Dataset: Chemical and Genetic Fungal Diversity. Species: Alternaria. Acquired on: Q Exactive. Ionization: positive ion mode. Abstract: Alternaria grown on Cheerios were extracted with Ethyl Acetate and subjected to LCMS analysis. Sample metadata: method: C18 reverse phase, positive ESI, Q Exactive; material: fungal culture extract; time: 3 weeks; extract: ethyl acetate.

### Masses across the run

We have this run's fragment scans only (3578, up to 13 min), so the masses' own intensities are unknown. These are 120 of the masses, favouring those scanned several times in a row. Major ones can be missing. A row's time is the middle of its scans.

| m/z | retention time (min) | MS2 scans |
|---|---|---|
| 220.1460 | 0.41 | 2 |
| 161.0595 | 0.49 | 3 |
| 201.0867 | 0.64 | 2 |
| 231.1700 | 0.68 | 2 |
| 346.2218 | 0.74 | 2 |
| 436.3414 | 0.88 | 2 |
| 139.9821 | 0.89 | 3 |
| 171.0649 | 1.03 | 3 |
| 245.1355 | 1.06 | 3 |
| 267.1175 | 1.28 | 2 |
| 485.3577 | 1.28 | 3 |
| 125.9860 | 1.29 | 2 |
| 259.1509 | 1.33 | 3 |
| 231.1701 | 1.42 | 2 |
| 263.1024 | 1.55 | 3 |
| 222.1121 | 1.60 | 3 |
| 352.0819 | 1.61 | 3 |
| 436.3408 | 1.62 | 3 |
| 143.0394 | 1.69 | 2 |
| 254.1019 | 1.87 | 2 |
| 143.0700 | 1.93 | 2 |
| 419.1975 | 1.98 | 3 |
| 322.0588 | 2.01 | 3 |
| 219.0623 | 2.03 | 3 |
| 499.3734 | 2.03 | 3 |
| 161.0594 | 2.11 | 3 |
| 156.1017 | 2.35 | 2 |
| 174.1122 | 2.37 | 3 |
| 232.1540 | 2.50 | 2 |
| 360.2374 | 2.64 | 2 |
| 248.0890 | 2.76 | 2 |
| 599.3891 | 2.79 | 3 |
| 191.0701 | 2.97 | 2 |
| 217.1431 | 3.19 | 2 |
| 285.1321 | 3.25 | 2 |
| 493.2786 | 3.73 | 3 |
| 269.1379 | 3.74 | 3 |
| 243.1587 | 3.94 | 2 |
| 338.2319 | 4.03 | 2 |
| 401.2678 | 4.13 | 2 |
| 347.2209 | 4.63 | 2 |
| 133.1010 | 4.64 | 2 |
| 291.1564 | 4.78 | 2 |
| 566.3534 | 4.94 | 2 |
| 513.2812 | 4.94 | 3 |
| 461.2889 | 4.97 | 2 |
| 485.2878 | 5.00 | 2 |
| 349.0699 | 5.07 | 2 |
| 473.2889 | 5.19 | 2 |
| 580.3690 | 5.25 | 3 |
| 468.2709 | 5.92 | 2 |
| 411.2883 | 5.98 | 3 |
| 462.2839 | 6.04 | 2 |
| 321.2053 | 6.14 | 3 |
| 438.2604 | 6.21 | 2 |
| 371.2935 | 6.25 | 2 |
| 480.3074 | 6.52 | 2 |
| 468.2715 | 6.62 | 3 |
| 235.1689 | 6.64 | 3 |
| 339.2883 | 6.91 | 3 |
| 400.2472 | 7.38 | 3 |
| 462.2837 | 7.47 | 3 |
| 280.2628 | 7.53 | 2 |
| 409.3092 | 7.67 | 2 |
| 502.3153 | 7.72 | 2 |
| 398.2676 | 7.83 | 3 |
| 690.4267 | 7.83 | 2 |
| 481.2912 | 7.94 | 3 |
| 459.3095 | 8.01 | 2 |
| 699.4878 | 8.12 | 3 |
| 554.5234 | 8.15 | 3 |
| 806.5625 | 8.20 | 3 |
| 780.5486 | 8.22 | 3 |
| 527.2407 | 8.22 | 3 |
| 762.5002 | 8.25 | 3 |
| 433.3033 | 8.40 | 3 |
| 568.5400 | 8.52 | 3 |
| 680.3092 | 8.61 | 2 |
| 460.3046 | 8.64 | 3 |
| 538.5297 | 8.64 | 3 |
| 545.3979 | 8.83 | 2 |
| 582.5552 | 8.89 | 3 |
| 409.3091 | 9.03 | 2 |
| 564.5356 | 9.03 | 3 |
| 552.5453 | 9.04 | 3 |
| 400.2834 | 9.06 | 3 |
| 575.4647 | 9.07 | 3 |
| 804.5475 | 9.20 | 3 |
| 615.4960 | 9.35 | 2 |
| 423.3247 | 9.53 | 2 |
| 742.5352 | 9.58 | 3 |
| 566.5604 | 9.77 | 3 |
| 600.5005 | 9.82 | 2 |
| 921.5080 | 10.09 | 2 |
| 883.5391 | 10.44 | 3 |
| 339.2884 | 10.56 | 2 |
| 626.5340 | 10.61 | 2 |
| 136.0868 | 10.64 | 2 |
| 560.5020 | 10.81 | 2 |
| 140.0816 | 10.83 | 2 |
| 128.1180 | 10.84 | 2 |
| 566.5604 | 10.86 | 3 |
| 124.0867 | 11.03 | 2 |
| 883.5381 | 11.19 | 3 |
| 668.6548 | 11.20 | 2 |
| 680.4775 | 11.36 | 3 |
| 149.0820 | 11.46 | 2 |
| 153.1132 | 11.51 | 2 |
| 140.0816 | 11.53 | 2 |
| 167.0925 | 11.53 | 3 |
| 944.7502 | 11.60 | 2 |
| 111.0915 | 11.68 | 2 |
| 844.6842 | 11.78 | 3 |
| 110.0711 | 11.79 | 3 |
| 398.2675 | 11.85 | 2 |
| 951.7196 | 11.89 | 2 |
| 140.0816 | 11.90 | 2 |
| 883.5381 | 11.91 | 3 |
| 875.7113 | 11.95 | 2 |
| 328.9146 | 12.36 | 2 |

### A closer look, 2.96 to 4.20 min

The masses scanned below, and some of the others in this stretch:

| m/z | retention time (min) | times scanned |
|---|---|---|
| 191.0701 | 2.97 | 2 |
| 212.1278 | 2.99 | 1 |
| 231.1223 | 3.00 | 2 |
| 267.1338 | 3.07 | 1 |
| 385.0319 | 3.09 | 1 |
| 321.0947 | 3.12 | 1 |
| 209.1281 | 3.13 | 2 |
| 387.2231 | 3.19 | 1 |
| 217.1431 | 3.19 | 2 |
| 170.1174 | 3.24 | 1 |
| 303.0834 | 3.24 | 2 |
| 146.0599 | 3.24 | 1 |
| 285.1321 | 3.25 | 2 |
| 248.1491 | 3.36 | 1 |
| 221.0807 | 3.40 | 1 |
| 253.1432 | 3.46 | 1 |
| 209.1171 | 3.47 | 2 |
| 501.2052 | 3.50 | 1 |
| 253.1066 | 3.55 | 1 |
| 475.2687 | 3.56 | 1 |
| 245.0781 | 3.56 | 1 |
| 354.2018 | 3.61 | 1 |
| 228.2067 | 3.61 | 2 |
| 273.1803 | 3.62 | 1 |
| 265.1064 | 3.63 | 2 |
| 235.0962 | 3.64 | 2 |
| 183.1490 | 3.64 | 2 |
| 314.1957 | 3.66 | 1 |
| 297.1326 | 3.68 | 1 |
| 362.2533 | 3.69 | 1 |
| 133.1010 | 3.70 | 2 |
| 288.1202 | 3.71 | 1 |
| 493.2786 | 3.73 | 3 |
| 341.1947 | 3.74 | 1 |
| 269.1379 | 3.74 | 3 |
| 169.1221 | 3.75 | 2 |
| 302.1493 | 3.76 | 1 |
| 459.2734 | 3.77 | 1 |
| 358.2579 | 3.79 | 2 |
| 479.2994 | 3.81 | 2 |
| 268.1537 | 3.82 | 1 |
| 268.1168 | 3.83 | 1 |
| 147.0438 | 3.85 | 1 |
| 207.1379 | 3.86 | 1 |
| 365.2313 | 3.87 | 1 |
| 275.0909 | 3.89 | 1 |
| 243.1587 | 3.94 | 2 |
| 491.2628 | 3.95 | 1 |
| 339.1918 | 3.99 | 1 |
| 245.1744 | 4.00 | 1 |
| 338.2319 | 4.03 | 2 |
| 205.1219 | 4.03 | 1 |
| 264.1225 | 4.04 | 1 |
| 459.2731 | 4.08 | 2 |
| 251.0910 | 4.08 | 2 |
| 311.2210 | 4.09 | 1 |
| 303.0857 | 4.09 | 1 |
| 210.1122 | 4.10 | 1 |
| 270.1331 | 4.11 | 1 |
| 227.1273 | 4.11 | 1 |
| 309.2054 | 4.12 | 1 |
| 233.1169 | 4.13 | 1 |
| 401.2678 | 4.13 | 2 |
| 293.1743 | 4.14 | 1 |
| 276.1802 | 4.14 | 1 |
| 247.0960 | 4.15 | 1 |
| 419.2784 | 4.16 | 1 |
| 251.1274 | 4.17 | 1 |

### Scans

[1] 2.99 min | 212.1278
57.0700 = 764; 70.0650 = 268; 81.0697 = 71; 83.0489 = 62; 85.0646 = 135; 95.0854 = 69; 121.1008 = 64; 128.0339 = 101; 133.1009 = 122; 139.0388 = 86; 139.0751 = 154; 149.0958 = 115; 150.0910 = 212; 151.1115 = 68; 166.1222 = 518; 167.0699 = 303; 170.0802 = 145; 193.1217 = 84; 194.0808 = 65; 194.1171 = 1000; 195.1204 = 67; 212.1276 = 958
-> Composition C11H18NO3+; not identified further. Estimated probability 1.00.
Fragment ions: m/z 57.0700 C4H9+ (C7H9NO3 lost); m/z 70.0650 C4H8N+ (C7H10O3 lost); m/z 81.0697 C6H9+ (C5H9NO3 lost); m/z 83.0489 C5H7O+ (C6H11NO2 lost); m/z 85.0646 C5H9O+ (C6H9NO2 lost); m/z 95.0854 C7H11+ (C4H7NO3 lost); m/z 128.0339 C5H6NO3+ (C6H12 lost); m/z 133.1009 C10H13+ (CH5NO3 lost); m/z 139.0388 C7H7O3+ (C4H11N lost); m/z 139.0751 C8H11O2+ (C3H7NO lost); m/z 149.0958 C10H13O+ (CH5NO2 lost); m/z 150.0910 C9H12NO+ (C2H6O2 lost); m/z 151.1115 C10H15O+ (CH3NO2 lost); m/z 166.1222 C10H16NO+ (CH2O2 lost); m/z 167.0699 C9H11O3+ (C2H7N lost); m/z 170.0802 C8H12NO3+ (C3H6 lost); m/z 194.1171 C11H16NO2+ (H2O lost); m/z 212.1276 C11H18NO3+ (precursor)

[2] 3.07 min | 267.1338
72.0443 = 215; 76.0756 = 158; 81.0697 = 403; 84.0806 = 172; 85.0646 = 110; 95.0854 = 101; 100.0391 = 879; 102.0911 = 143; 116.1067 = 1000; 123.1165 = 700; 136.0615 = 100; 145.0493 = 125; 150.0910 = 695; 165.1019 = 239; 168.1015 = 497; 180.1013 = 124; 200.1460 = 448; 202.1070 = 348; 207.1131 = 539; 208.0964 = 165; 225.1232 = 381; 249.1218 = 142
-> Ion C13H19N2O4+, likely [M+H]+ of C13H18N2O4; structure open. Estimated probability 0.77.
Fragment ions: m/z 72.0443 C3H6NO+ (C10H13NO3 lost); m/z 76.0756 C3H10NO+ (C10H9NO3 lost); m/z 81.0697 C6H9+ (C7H10N2O4 lost); m/z 84.0806 C5H10N+ (C8H9NO4 lost); m/z 85.0646 C5H9O+ (C8H10N2O3 lost); m/z 95.0854 C7H11+ (C6H8N2O4 lost); m/z 100.0391 C4H6NO2+ (C9H13NO2 lost); m/z 102.0911 C5H12NO+ (C8H7NO3 lost); m/z 116.1067 C6H14NO+ (C7H5NO3 lost); m/z 123.1165 C9H15+ (C4H4N2O4 lost); m/z 145.0493 C6H9O4+ (C7H10N2 lost); m/z 150.0910 C9H12NO+ (C4H7NO3 lost); m/z 165.1019 C9H13N2O+ (C4H6O3 lost); m/z 168.1015 C9H14NO2+ (C4H5NO2 lost); m/z 180.1013 C10H14NO2+ (C3H5NO2 lost); m/z 202.1070 C9H16NO4+ (C4H3N lost); m/z 207.1131 C11H15N2O2+ (C2H4O2 lost); m/z 208.0964 C11H14NO3+ (C2H5NO lost); m/z 225.1232 C11H17N2O3+ (C2H2O lost)

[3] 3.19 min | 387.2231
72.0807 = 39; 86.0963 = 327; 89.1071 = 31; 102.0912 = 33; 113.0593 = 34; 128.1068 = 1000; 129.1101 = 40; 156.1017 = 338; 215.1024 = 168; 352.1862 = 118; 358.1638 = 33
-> Ion C17H31N4O6+, likely [M+NH4]+ of C17H27N3O6; structure open. Estimated probability 0.95.
Fragment ions: m/z 86.0963 C5H12N+; m/z 128.1068 C7H14NO+; m/z 156.1017 C8H14NO2+; m/z 215.1024 C9H15N2O4+ (C8H16N2O2 lost); m/z 352.1862 C17H26N3O5+ (H2O + NH3 lost)

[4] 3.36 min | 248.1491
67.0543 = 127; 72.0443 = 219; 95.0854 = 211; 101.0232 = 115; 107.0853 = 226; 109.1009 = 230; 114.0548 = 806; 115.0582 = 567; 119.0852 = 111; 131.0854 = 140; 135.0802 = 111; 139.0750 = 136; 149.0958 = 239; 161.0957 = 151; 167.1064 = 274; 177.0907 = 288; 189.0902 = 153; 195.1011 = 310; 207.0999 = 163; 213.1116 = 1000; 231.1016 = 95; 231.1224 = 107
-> Composition C11H22NO5+; not identified further. Estimated probability 1.00.
Fragment ions: m/z 67.0543 C5H7+ (C6H15NO5 lost); m/z 95.0854 C7H11+ (C4H11NO5 lost); m/z 101.0232 C4H5O3+ (C7H17NO2 lost); m/z 107.0853 C8H11+; m/z 109.1009 C8H13+ (C3H9NO5 lost); m/z 119.0852 C9H11+; m/z 131.0854 C10H11+; m/z 135.0802 C9H11O+; m/z 139.0750 C8H11O2+; m/z 149.0958 C10H13O+; m/z 167.1064 C10H15O2+; m/z 177.0907 C11H13O2+; m/z 195.1011 C11H15O3+ (2 H2O + NH3 lost); m/z 213.1116 C11H17O4+ (H2O + NH3 lost); m/z 231.1224 C11H19O5+ (NH3 lost)

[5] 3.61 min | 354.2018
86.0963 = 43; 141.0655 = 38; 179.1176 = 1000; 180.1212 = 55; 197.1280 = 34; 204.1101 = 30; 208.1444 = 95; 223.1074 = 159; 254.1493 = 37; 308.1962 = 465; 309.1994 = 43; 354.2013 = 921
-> Ion C17H28N3O5+; neutral C17H27N3O5, RDBE 6; structure open.
Fragment ions: m/z 86.0963 C5H12N+; m/z 179.1176 C10H15N2O+ (C7H13NO4 lost); m/z 208.1444 C11H18N3O+ (C6H10O4 lost); m/z 223.1074 C11H15N2O3+ (C6H13NO2 lost); m/z 308.1962 C16H26N3O3+ (CH2O2 lost); m/z 354.2013 C17H28N3O5+ (precursor)

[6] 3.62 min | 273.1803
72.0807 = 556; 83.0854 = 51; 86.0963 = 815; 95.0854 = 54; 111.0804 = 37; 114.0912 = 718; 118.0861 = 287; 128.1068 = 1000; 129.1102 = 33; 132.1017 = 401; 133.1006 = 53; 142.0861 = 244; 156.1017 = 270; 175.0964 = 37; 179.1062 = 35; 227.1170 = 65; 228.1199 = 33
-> Composition C13H25N2O4+; not identified further. Estimated probability 1.00.
Fragment ions: m/z 72.0807 C4H10N+; m/z 83.0854 C6H11+ (C7H14N2O4 lost); m/z 86.0963 C5H12N+ (C8H13NO4 lost); m/z 95.0854 C7H11+ (C6H14N2O4 lost); m/z 114.0912 C6H12NO+ (C7H13NO3 lost); m/z 118.0861 C5H12NO2+ (C8H13NO2 lost); m/z 128.1068 C7H14NO+ (C6H11NO3 lost); m/z 132.1017 C6H14NO2+ (C7H11NO2 lost); m/z 133.1006 C10H13+; m/z 142.0861 C7H12NO2+ (C6H13NO2 lost); m/z 156.1017 C8H14NO2+ (C5H11NO2 lost)

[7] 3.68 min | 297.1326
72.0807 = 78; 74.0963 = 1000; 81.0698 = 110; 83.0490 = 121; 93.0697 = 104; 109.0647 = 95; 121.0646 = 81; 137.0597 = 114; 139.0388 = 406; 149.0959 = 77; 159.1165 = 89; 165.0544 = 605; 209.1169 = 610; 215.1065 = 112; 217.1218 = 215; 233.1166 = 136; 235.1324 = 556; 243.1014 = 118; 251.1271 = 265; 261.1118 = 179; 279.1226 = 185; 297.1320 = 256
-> Ion C15H21O6+, likely [M+H]+ of C15H20O6; structure open. Estimated probability 0.97.
Fragment ions: m/z 81.0698 C6H9+; m/z 83.0490 C5H7O+; m/z 93.0697 C7H9+; m/z 109.0647 C7H9O+ (C8H12O5 lost); m/z 121.0646 C8H9O+ (C7H12O5 lost); m/z 137.0597 C8H9O2+ (C7H12O4 lost); m/z 139.0388 C7H7O3+ (C8H14O3 lost); m/z 149.0959 C10H13O+ (C5H8O5 lost); m/z 159.1165 C12H15+ (C3H6O6 lost); m/z 165.0544 C9H9O3+ (C6H12O3 lost); m/z 209.1169 C12H17O3+ (C3H4O3 lost); m/z 215.1065 C14H15O2+; m/z 217.1218 C14H17O2+ (CH4O4 lost); m/z 233.1166 C14H17O3+ (CH2O2 + H2O lost); m/z 235.1324 C14H19O3+ (CH2O3 lost); m/z 243.1014 C15H15O3+ (3 H2O lost); m/z 251.1271 C14H19O4+ (CH2O2 lost); m/z 261.1118 C15H17O4+ (2 H2O lost); m/z 279.1226 C15H19O5+ (H2O lost); m/z 297.1320 C15H21O6+ (precursor)

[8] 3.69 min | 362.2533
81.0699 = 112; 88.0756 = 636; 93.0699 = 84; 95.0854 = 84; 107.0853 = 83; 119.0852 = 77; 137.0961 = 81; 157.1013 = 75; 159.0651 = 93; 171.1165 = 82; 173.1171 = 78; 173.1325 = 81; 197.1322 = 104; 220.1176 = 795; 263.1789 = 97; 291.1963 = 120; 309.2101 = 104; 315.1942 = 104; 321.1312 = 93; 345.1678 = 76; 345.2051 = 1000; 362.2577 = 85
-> Best ion formula, uncertain: C18H36NO6+. Estimated probability 0.78.
Fragment ions: m/z 81.0699 C6H9+; m/z 93.0699 C7H9+; m/z 95.0854 C7H11+; m/z 107.0853 C8H11+; m/z 119.0852 C9H11+; m/z 137.0961 C9H13O+; m/z 157.1013 C12H13+; m/z 159.0651 C7H11O4+; m/z 171.1165 C13H15+; m/z 173.1171 C9H17O3+ (C9H19NO3 lost); m/z 173.1325 C13H17+; m/z 197.1322 C15H17+; m/z 220.1176 C9H18NO5+ (C9H18O lost)

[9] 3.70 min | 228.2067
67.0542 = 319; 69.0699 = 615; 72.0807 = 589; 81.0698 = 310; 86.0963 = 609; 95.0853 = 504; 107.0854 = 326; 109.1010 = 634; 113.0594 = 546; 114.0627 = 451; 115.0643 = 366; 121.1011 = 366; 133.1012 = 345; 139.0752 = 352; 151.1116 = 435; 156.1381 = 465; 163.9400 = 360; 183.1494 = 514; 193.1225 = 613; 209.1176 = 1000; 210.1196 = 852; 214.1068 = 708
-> Composition C12H26N3O+; not identified further. This scan alone may not settle the call.

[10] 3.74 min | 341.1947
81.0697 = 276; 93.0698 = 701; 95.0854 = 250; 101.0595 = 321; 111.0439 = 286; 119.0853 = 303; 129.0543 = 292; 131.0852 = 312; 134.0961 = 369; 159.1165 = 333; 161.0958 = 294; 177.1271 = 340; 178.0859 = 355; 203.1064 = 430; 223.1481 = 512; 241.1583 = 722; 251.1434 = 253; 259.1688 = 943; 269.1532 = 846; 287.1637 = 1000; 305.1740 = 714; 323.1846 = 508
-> Composition C18H29O6+; not identified further. Estimated probability 0.99.
Fragment ions: m/z 81.0697 C6H9+; m/z 93.0698 C7H9+; m/z 95.0854 C7H11+; m/z 101.0595 C5H9O2+; m/z 111.0439 C6H7O2+; m/z 119.0853 C9H11+; m/z 129.0543 C6H9O3+; m/z 131.0852 C10H11+; m/z 159.1165 C12H15+ (C6H14O6 lost); m/z 161.0958 C11H13O+ (C7H16O5 lost); m/z 177.1271 C12H17O+ (C6H12O5 lost); m/z 223.1481 C17H19+; m/z 241.1583 C17H21O+; m/z 251.1434 C18H19O+; m/z 259.1688 C17H23O2+; m/z 269.1532 C18H21O2+; m/z 287.1637 C18H23O3+ (3 H2O lost); m/z 305.1740 C18H25O4+ (2 H2O lost); m/z 323.1846 C18H27O5+ (H2O lost)

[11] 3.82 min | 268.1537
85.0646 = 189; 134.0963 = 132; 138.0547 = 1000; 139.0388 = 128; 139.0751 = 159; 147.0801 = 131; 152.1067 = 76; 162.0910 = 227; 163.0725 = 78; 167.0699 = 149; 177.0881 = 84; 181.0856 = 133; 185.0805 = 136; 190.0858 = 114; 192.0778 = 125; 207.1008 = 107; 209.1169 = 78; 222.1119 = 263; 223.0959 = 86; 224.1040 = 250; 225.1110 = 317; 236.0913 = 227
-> Composition C14H22NO4+; not identified further. Estimated probability 1.00.
Fragment ions: m/z 85.0646 C5H9O+ (C9H13NO3 lost); m/z 139.0388 C7H7O3+ (C7H15NO lost); m/z 139.0751 C8H11O2+ (C6H11NO2 lost); m/z 147.0801 C10H11O+ (C4H11NO3 lost); m/z 152.1067 C9H14NO+ (C5H8O3 lost); m/z 162.0910 C10H12NO+ (C4H10O3 lost); m/z 167.0699 C9H11O3+ (C5H11NO lost); m/z 181.0856 C10H13O3+ (C4H9NO lost); m/z 185.0805 C9H13O4+ (C5H9N lost); m/z 190.0858 C11H12NO2+; m/z 192.0778 C11H12O3+•; m/z 207.1008 C12H15O3+ (C2H7NO lost); m/z 209.1169 C12H17O3+ (C2H5NO lost); m/z 222.1119 C12H16NO3+ (C2H6O lost); m/z 223.0959 C12H15O4+ (C2H7N lost); m/z 224.1040 C12H16O4+•; m/z 225.1110 C12H17O4+ (C2H5N lost)

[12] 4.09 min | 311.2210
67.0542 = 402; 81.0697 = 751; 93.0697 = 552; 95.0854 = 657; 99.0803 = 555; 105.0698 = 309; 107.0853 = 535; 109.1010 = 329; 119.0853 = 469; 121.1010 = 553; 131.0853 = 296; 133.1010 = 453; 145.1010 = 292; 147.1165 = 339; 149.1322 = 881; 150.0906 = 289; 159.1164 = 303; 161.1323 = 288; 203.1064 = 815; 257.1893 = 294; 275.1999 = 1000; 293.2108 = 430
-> Composition C18H31O4+; not identified further. Estimated probability 1.00.
Fragment ions: m/z 67.0542 C5H7+; m/z 81.0697 C6H9+; m/z 93.0697 C7H9+; m/z 95.0854 C7H11+; m/z 99.0803 C6H11O+; m/z 105.0698 C8H9+; m/z 107.0853 C8H11+; m/z 109.1010 C8H13+; m/z 119.0853 C9H11+ (C9H20O4 lost); m/z 131.0853 C10H11+; m/z 133.1010 C10H13+ (C8H18O4 lost); m/z 145.1010 C11H13+; m/z 147.1165 C11H15+ (C7H16O4 lost); m/z 149.1322 C11H17+ (C7H14O4 lost); m/z 159.1164 C12H15+; m/z 161.1323 C12H17+ (C6H14O4 lost); m/z 257.1893 C18H25O+ (3 H2O lost); m/z 275.1999 C18H27O2+ (2 H2O lost); m/z 293.2108 C18H29O3+ (H2O lost)

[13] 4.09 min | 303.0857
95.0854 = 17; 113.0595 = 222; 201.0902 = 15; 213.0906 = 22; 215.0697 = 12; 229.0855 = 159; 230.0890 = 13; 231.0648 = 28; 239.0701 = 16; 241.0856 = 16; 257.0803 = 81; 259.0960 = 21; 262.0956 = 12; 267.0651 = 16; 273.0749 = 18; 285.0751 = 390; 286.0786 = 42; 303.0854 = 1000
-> Ion C16H15O6+, likely [M+H]+ of C16H14O6; structure open. Estimated probability 0.92.
Fragment ions: m/z 113.0595 C6H9O2+ (C10H6O4 lost); m/z 213.0906 C14H13O2+ (C2H2O4 lost); m/z 229.0855 C14H13O3+ (C2H2O3 lost); m/z 231.0648 C13H11O4+ (C3H4O2 lost); m/z 239.0701 C15H11O3+ (CH2O2 + H2O lost); m/z 257.0803 C15H13O4+ (CH2O2 lost); m/z 259.0960 C15H15O4+ (CO2 lost); m/z 267.0651 C16H11O4+ (2 H2O lost); m/z 273.0749 C15H13O5+ (CH2O lost); m/z 285.0751 C16H13O5+ (H2O lost); m/z 303.0854 C16H15O6+ (precursor)

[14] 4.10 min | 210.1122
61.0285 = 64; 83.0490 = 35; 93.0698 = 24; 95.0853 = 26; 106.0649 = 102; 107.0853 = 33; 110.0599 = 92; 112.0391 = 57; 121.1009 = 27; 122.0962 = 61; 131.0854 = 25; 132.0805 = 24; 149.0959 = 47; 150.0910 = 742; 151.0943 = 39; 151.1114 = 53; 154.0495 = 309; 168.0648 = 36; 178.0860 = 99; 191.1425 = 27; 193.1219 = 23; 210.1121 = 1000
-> Composition C11H16NO3+; not identified further. Estimated probability 0.99.
Fragment ions: m/z 61.0285 C2H5O2+ (C9H11NO lost); m/z 83.0490 C5H7O+ (C6H9NO2 lost); m/z 106.0649 C7H8N+ (C4H8O3 lost); m/z 107.0853 C8H11+ (C3H5NO3 lost); m/z 110.0599 C6H8NO+ (C5H8O2 lost); m/z 112.0391 C5H6NO2+ (C6H10O lost); m/z 122.0962 C8H12N+ (C3H4O3 lost); m/z 149.0959 C10H13O+ (CH3NO2 lost); m/z 150.0910 C9H12NO+ (C2H4O2 lost); m/z 151.1114 C10H15O+ (CHNO2 lost); m/z 154.0495 C7H8NO3+ (C4H8 lost); m/z 168.0648 C8H10NO3+ (C3H6 lost); m/z 178.0860 C10H12NO2+ (CH4O lost); m/z 210.1121 C11H16NO3+ (precursor)

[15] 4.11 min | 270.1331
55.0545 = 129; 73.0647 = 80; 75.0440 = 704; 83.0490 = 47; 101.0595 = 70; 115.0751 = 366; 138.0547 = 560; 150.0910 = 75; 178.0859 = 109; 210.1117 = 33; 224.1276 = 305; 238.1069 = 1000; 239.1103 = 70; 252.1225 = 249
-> Ion C13H20NO5+, likely [M+H]+ of C13H19NO5; structure open. Estimated probability 0.89.
Fragment ions: m/z 55.0545 C4H7+; m/z 73.0647 C4H9O+ (C9H11NO4 lost); m/z 75.0440 C3H7O2+ (C10H13NO3 lost); m/z 83.0490 C5H7O+ (C8H13NO4 lost); m/z 101.0595 C5H9O2+ (C8H11NO3 lost); m/z 115.0751 C6H11O2+ (C7H9NO3 lost); m/z 138.0547 C7H8NO2+ (C6H12O3 lost); m/z 150.0910 C9H12NO+ (C4H8O4 lost); m/z 178.0859 C10H12NO2+ (C3H8O3 lost); m/z 224.1276 C12H18NO3+ (CH2O2 lost); m/z 238.1069 C12H16NO4+ (CH4O lost); m/z 252.1225 C13H18NO4+ (H2O lost)

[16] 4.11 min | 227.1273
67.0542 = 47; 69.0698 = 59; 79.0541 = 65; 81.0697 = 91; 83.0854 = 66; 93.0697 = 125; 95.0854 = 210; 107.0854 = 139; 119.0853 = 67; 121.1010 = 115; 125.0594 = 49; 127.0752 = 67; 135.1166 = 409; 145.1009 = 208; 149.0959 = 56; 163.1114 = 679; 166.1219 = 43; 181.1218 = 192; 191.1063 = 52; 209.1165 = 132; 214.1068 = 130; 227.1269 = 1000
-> Ion C12H19O4+, likely [M+H]+ of C12H18O4; structure open. Estimated probability 0.90.
Fragment ions: m/z 67.0542 C5H7+ (C7H12O4 lost); m/z 69.0698 C5H9+ (C7H10O4 lost); m/z 79.0541 C6H7+ (C6H12O4 lost); m/z 81.0697 C6H9+ (C6H10O4 lost); m/z 83.0854 C6H11+ (C6H8O4 lost); m/z 93.0697 C7H9+ (C5H10O4 lost); m/z 95.0854 C7H11+ (C5H8O4 lost); m/z 107.0854 C8H11+ (C4H8O4 lost); m/z 119.0853 C9H11+ (C3H8O4 lost); m/z 125.0594 C7H9O2+ (C5H10O2 lost); m/z 127.0752 C7H11O2+ (C5H8O2 lost); m/z 135.1166 C10H15+ (C2H4O4 lost); m/z 145.1009 C11H13+; m/z 149.0959 C10H13O+ (C2H6O3 lost); m/z 163.1114 C11H15O+ (CH2O2 + H2O lost); m/z 181.1218 C11H17O2+ (CH2O2 lost); m/z 191.1063 C12H15O2+ (2 H2O lost); m/z 209.1165 C12H17O3+ (H2O lost); m/z 227.1269 C12H19O4+ (precursor)

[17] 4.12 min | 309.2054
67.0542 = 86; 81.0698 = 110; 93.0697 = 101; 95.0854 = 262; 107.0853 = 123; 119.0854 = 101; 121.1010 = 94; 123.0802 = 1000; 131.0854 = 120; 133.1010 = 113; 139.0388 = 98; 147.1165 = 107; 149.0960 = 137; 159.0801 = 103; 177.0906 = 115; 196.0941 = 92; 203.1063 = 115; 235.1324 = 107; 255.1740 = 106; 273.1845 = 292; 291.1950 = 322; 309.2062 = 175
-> Composition C18H29O4+; not identified further. Estimated probability 1.00.
Fragment ions: m/z 67.0542 C5H7+; m/z 81.0698 C6H9+; m/z 93.0697 C7H9+; m/z 95.0854 C7H11+; m/z 107.0853 C8H11+; m/z 119.0854 C9H11+ (C9H18O4 lost); m/z 123.0802 C8H11O+ (C10H18O3 lost); m/z 131.0854 C10H11+ (C8H18O4 lost); m/z 133.1010 C10H13+ (C8H16O4 lost); m/z 139.0388 C7H7O3+ (C11H22O lost); m/z 147.1165 C11H15+ (C7H14O4 lost); m/z 149.0960 C10H13O+ (C8H16O3 lost); m/z 159.0801 C11H11O+; m/z 177.0906 C11H13O2+ (C7H16O2 lost); m/z 235.1324 C14H19O3+ (C4H10O lost); m/z 255.1740 C18H23O+ (3 H2O lost); m/z 273.1845 C18H25O2+ (2 H2O lost); m/z 291.1950 C18H27O3+ (H2O lost); m/z 309.2062 C18H29O4+ (precursor)

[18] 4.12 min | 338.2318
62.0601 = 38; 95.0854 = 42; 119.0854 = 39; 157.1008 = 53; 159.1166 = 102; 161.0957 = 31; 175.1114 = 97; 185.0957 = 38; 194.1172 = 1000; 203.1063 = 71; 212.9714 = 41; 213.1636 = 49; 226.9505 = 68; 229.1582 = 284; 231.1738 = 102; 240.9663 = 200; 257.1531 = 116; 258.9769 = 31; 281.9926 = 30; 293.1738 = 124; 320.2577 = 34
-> Composition C19H32NO4+; not identified further. Estimated probability 0.90.
Fragment ions: m/z 95.0854 C7H11+; m/z 157.1008 C12H13+; m/z 159.1166 C12H15+ (C7H17NO4 lost); m/z 175.1114 C12H15O+ (C7H17NO3 lost); m/z 194.1172 C11H16NO2+ (C8H16O2 lost); m/z 213.1636 C16H21+; m/z 229.1582 C16H21O+; m/z 231.1738 C16H23O+ (C3H9NO3 lost); m/z 257.1531 C17H21O2+; m/z 293.1738 C17H25O4+ (C2H7N lost)

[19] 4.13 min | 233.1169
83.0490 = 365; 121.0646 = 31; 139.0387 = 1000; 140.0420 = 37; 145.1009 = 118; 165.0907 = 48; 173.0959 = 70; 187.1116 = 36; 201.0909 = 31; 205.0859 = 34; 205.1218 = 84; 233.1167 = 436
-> Composition C14H17O3+; not identified further. Estimated probability 1.00.
Fragment ions: m/z 83.0490 C5H7O+ (C9H10O2 lost); m/z 139.0387 C7H7O3+ (C7H10 lost); m/z 145.1009 C11H13+ (C3H4O3 lost); m/z 165.0907 C10H13O2+ (C4H4O lost); m/z 173.0959 C12H13O+ (C2H4O2 lost); m/z 205.1218 C13H17O2+ (CO lost); m/z 233.1167 C14H17O3+ (precursor)

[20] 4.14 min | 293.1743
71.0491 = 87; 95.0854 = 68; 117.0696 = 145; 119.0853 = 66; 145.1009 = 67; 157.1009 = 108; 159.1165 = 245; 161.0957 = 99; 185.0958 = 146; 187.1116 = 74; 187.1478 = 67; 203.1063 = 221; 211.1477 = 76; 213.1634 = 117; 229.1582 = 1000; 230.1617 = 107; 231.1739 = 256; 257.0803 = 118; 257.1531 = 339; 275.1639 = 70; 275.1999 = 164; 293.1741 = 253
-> Composition C17H25O4+; not identified further. Estimated probability 0.99.
Fragment ions: m/z 71.0491 C4H7O+; m/z 95.0854 C7H11+ (C10H14O4 lost); m/z 117.0696 C9H9+ (C8H16O4 lost); m/z 119.0853 C9H11+ (C8H14O4 lost); m/z 145.1009 C11H13+ (C6H12O4 lost); m/z 157.1009 C12H13+ (C5H12O4 lost); m/z 159.1165 C12H15+ (C5H10O4 lost); m/z 161.0957 C11H13O+ (C6H12O3 lost); m/z 187.1116 C13H15O+ (C4H10O3 lost); m/z 187.1478 C14H19+ (C3H6O4 lost); m/z 203.1063 C13H15O2+ (C4H10O2 lost); m/z 211.1477 C16H19+; m/z 213.1634 C16H21+ (CH4O4 lost); m/z 229.1582 C16H21O+ (CH2O2 + H2O lost); m/z 231.1739 C16H23O+ (CH2O3 lost); m/z 257.1531 C17H21O2+ (2 H2O lost); m/z 275.1639 C17H23O3+ (H2O lost); m/z 293.1741 C17H25O4+ (precursor)

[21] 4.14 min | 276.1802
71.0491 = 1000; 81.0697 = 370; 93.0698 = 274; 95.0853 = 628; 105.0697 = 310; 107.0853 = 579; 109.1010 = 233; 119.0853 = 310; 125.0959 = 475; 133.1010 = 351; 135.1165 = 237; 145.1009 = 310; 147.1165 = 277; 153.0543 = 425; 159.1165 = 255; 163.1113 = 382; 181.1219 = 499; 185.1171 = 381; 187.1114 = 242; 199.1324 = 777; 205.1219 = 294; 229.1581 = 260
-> Ion C13H26NO5+, likely [M+NH4]+ of C13H22O5; structure open. Estimated probability 0.93.
Fragment ions: m/z 71.0491 C4H7O+; m/z 81.0697 C6H9+ (C7H17NO5 lost); m/z 93.0698 C7H9+; m/z 95.0853 C7H11+ (C6H15NO5 lost); m/z 105.0697 C8H9+; m/z 107.0853 C8H11+; m/z 109.1010 C8H13+ (C5H13NO5 lost); m/z 119.0853 C9H11+; m/z 125.0959 C8H13O+ (C5H13NO4 lost); m/z 133.1010 C10H13+; m/z 135.1165 C10H15+; m/z 145.1009 C11H13+; m/z 147.1165 C11H15+; m/z 159.1165 C12H15+; m/z 163.1113 C11H15O+; m/z 181.1219 C11H17O2+; m/z 185.1171 C10H17O3+ (C3H9NO2 lost); m/z 187.1114 C13H15O+; m/z 199.1324 C11H19O3+ (C2H7NO2 lost); m/z 205.1219 C13H17O2+

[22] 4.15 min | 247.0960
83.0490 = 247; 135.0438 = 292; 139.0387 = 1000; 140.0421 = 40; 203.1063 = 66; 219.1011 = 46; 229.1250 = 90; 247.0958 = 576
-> Composition C14H15O4+; not identified further. Estimated probability 1.00.
Fragment ions: m/z 83.0490 C5H7O+ (C9H8O3 lost); m/z 135.0438 C8H7O2+ (C6H8O2 lost); m/z 139.0387 C7H7O3+ (C7H8O lost); m/z 203.1063 C13H15O2+ (CO2 lost); m/z 219.1011 C13H15O3+ (CO lost); m/z 247.0958 C14H15O4+ (precursor)

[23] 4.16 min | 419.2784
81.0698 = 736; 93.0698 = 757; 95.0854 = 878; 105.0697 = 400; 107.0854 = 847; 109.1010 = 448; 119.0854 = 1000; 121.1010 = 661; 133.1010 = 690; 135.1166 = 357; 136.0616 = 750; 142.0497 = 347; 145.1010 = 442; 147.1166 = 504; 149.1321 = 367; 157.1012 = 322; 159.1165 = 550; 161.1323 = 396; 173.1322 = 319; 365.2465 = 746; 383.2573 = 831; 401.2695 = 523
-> Ion C25H39O5+, likely [M+H]+ of C25H38O5; structure open. Estimated probability 0.74.
Fragment ions: m/z 81.0698 C6H9+; m/z 93.0698 C7H9+; m/z 95.0854 C7H11+; m/z 105.0697 C8H9+; m/z 107.0854 C8H11+; m/z 109.1010 C8H13+; m/z 119.0854 C9H11+; m/z 133.1010 C10H13+; m/z 135.1166 C10H15+; m/z 145.1010 C11H13+; m/z 147.1166 C11H15+; m/z 149.1321 C11H17+; m/z 157.1012 C12H13+; m/z 159.1165 C12H15+; m/z 161.1323 C12H17+; m/z 173.1322 C13H17+; m/z 365.2465 C25H33O2+ (3 H2O lost); m/z 383.2573 C25H35O3+ (2 H2O lost)

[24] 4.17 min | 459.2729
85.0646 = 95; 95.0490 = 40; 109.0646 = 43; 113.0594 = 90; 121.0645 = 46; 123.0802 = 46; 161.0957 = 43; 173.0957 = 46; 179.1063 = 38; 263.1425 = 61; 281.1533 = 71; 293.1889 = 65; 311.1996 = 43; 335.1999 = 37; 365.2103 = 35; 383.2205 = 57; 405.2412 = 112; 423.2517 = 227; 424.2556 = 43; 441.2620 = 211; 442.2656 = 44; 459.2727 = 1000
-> Composition C27H39O6+; not identified further. Estimated probability 1.00.
Fragment ions: m/z 85.0646 C5H9O+; m/z 95.0490 C6H7O+; m/z 109.0646 C7H9O+; m/z 113.0594 C6H9O2+; m/z 121.0645 C8H9O+; m/z 123.0802 C8H11O+; m/z 161.0957 C11H13O+; m/z 173.0957 C12H13O+; m/z 179.1063 C11H15O2+; m/z 281.1533 C19H21O2+ (C8H18O4 lost); m/z 293.1889 C21H25O+ (C6H14O5 lost); m/z 311.1996 C21H27O2+ (C6H12O4 lost); m/z 365.2103 C24H29O3+; m/z 383.2205 C24H31O4+ (C3H8O2 lost); m/z 405.2412 C27H33O3+ (3 H2O lost); m/z 423.2517 C27H35O4+ (2 H2O lost); m/z 441.2620 C27H37O5+ (H2O lost); m/z 459.2727 C27H39O6+ (precursor)

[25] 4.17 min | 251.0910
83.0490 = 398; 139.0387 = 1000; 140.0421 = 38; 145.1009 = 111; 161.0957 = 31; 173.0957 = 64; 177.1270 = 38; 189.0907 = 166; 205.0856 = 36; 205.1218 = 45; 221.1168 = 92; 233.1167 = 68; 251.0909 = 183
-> Ion C13H15O5+, likely [M+H]+ of C13H14O5; structure open. Estimated probability 0.93.
Fragment ions: m/z 83.0490 C5H7O+ (C8H8O4 lost); m/z 139.0387 C7H7O3+ (C6H8O2 lost); m/z 145.1009 C11H13+ (C2H2O5 lost); m/z 173.0957 C12H13O+ (CH2O4 lost); m/z 189.0907 C12H13O2+ (CH2O3 lost); m/z 251.0909 C13H15O5+ (precursor)

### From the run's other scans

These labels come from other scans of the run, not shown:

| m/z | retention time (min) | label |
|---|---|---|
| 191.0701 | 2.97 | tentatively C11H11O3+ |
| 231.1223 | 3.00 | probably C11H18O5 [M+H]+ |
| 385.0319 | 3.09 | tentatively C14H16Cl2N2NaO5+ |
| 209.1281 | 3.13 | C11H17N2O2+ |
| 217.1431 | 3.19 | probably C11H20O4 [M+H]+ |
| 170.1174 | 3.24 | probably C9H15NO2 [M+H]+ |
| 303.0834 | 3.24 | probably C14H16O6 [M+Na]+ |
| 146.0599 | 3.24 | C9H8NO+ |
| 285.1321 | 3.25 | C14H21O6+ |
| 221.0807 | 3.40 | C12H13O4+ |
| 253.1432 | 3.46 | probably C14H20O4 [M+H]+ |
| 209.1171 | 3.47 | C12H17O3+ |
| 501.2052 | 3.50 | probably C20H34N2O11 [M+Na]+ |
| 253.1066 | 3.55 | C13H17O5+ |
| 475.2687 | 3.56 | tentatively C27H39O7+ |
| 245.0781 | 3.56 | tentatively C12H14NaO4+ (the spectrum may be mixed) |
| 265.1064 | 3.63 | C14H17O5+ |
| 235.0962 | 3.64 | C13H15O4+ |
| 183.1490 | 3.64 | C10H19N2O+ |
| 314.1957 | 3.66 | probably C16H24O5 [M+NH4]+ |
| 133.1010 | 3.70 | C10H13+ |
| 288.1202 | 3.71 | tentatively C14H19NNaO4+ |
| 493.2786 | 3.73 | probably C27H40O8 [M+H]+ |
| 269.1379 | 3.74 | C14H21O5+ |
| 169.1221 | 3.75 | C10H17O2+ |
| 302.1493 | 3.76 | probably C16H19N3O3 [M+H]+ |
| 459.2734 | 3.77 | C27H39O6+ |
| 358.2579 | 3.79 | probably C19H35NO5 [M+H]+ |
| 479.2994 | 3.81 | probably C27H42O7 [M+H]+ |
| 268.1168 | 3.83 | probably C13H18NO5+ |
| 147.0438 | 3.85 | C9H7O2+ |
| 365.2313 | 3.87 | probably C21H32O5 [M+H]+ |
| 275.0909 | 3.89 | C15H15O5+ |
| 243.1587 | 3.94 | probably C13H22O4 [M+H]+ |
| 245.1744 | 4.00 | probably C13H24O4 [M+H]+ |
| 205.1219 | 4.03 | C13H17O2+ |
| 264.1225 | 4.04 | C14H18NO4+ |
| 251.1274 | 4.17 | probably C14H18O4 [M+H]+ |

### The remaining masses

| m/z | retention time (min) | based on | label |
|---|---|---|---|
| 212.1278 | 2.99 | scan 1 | C11H18NO3+ |
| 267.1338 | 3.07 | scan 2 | probably C13H18N2O4 [M+H]+ |
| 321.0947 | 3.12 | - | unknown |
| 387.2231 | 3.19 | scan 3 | probably C17H27N3O6 [M+NH4]+ |
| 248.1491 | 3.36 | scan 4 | C11H22NO5+ |
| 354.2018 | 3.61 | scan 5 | C17H28N3O5+ |
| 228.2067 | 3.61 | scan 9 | probably C12H26N3O+ |
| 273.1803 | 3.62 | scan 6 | C13H25N2O4+ |
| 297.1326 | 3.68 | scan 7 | probably C15H20O6 [M+H]+ |
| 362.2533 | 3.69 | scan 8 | tentatively C18H36NO6+ |
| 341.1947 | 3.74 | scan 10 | C18H29O6+ |
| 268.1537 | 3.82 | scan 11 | C14H22NO4+ |
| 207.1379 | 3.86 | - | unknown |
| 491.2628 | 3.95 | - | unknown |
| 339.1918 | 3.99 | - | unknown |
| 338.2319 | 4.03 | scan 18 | C19H32NO4+ |
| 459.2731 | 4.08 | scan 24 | C27H39O6+ |
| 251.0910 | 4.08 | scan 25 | probably C13H14O5 [M+H]+ |
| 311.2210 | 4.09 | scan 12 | C18H31O4+ |
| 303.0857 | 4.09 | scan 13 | probably C16H14O6 [M+H]+ |
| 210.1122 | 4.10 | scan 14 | C11H16NO3+ |
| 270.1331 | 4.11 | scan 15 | probably C13H19NO5 [M+H]+ |
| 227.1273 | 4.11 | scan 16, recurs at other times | probably C12H18O4 [M+H]+ (perhaps background, or a peak's tail) |
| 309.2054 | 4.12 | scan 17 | C18H29O4+ |
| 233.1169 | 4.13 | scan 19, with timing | probably [M+H-H2O]+ of the molecule that gives 251.1274 (C14H18O4) |
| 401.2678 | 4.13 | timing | probably [M+H-H2O]+ of the molecule that gives 419.2784 (C25H38O5) |
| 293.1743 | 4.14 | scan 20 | C17H25O4+ |
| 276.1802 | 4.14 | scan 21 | probably C13H22O5 [M+NH4]+ |
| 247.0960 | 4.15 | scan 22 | C14H15O4+ |
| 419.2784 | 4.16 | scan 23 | probably C25H38O5 [M+H]+ |

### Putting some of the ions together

- At 4.16 min, 2 masses probably come from one molecule, C25H38O5: 419.2784 [M+H]+ and 401.2678 [M+H-H2O]+.
- At 4.17 min, 2 masses probably come from one molecule, C14H18O4: 251.1274 [M+H]+ and 233.1169 [M+H-H2O]+.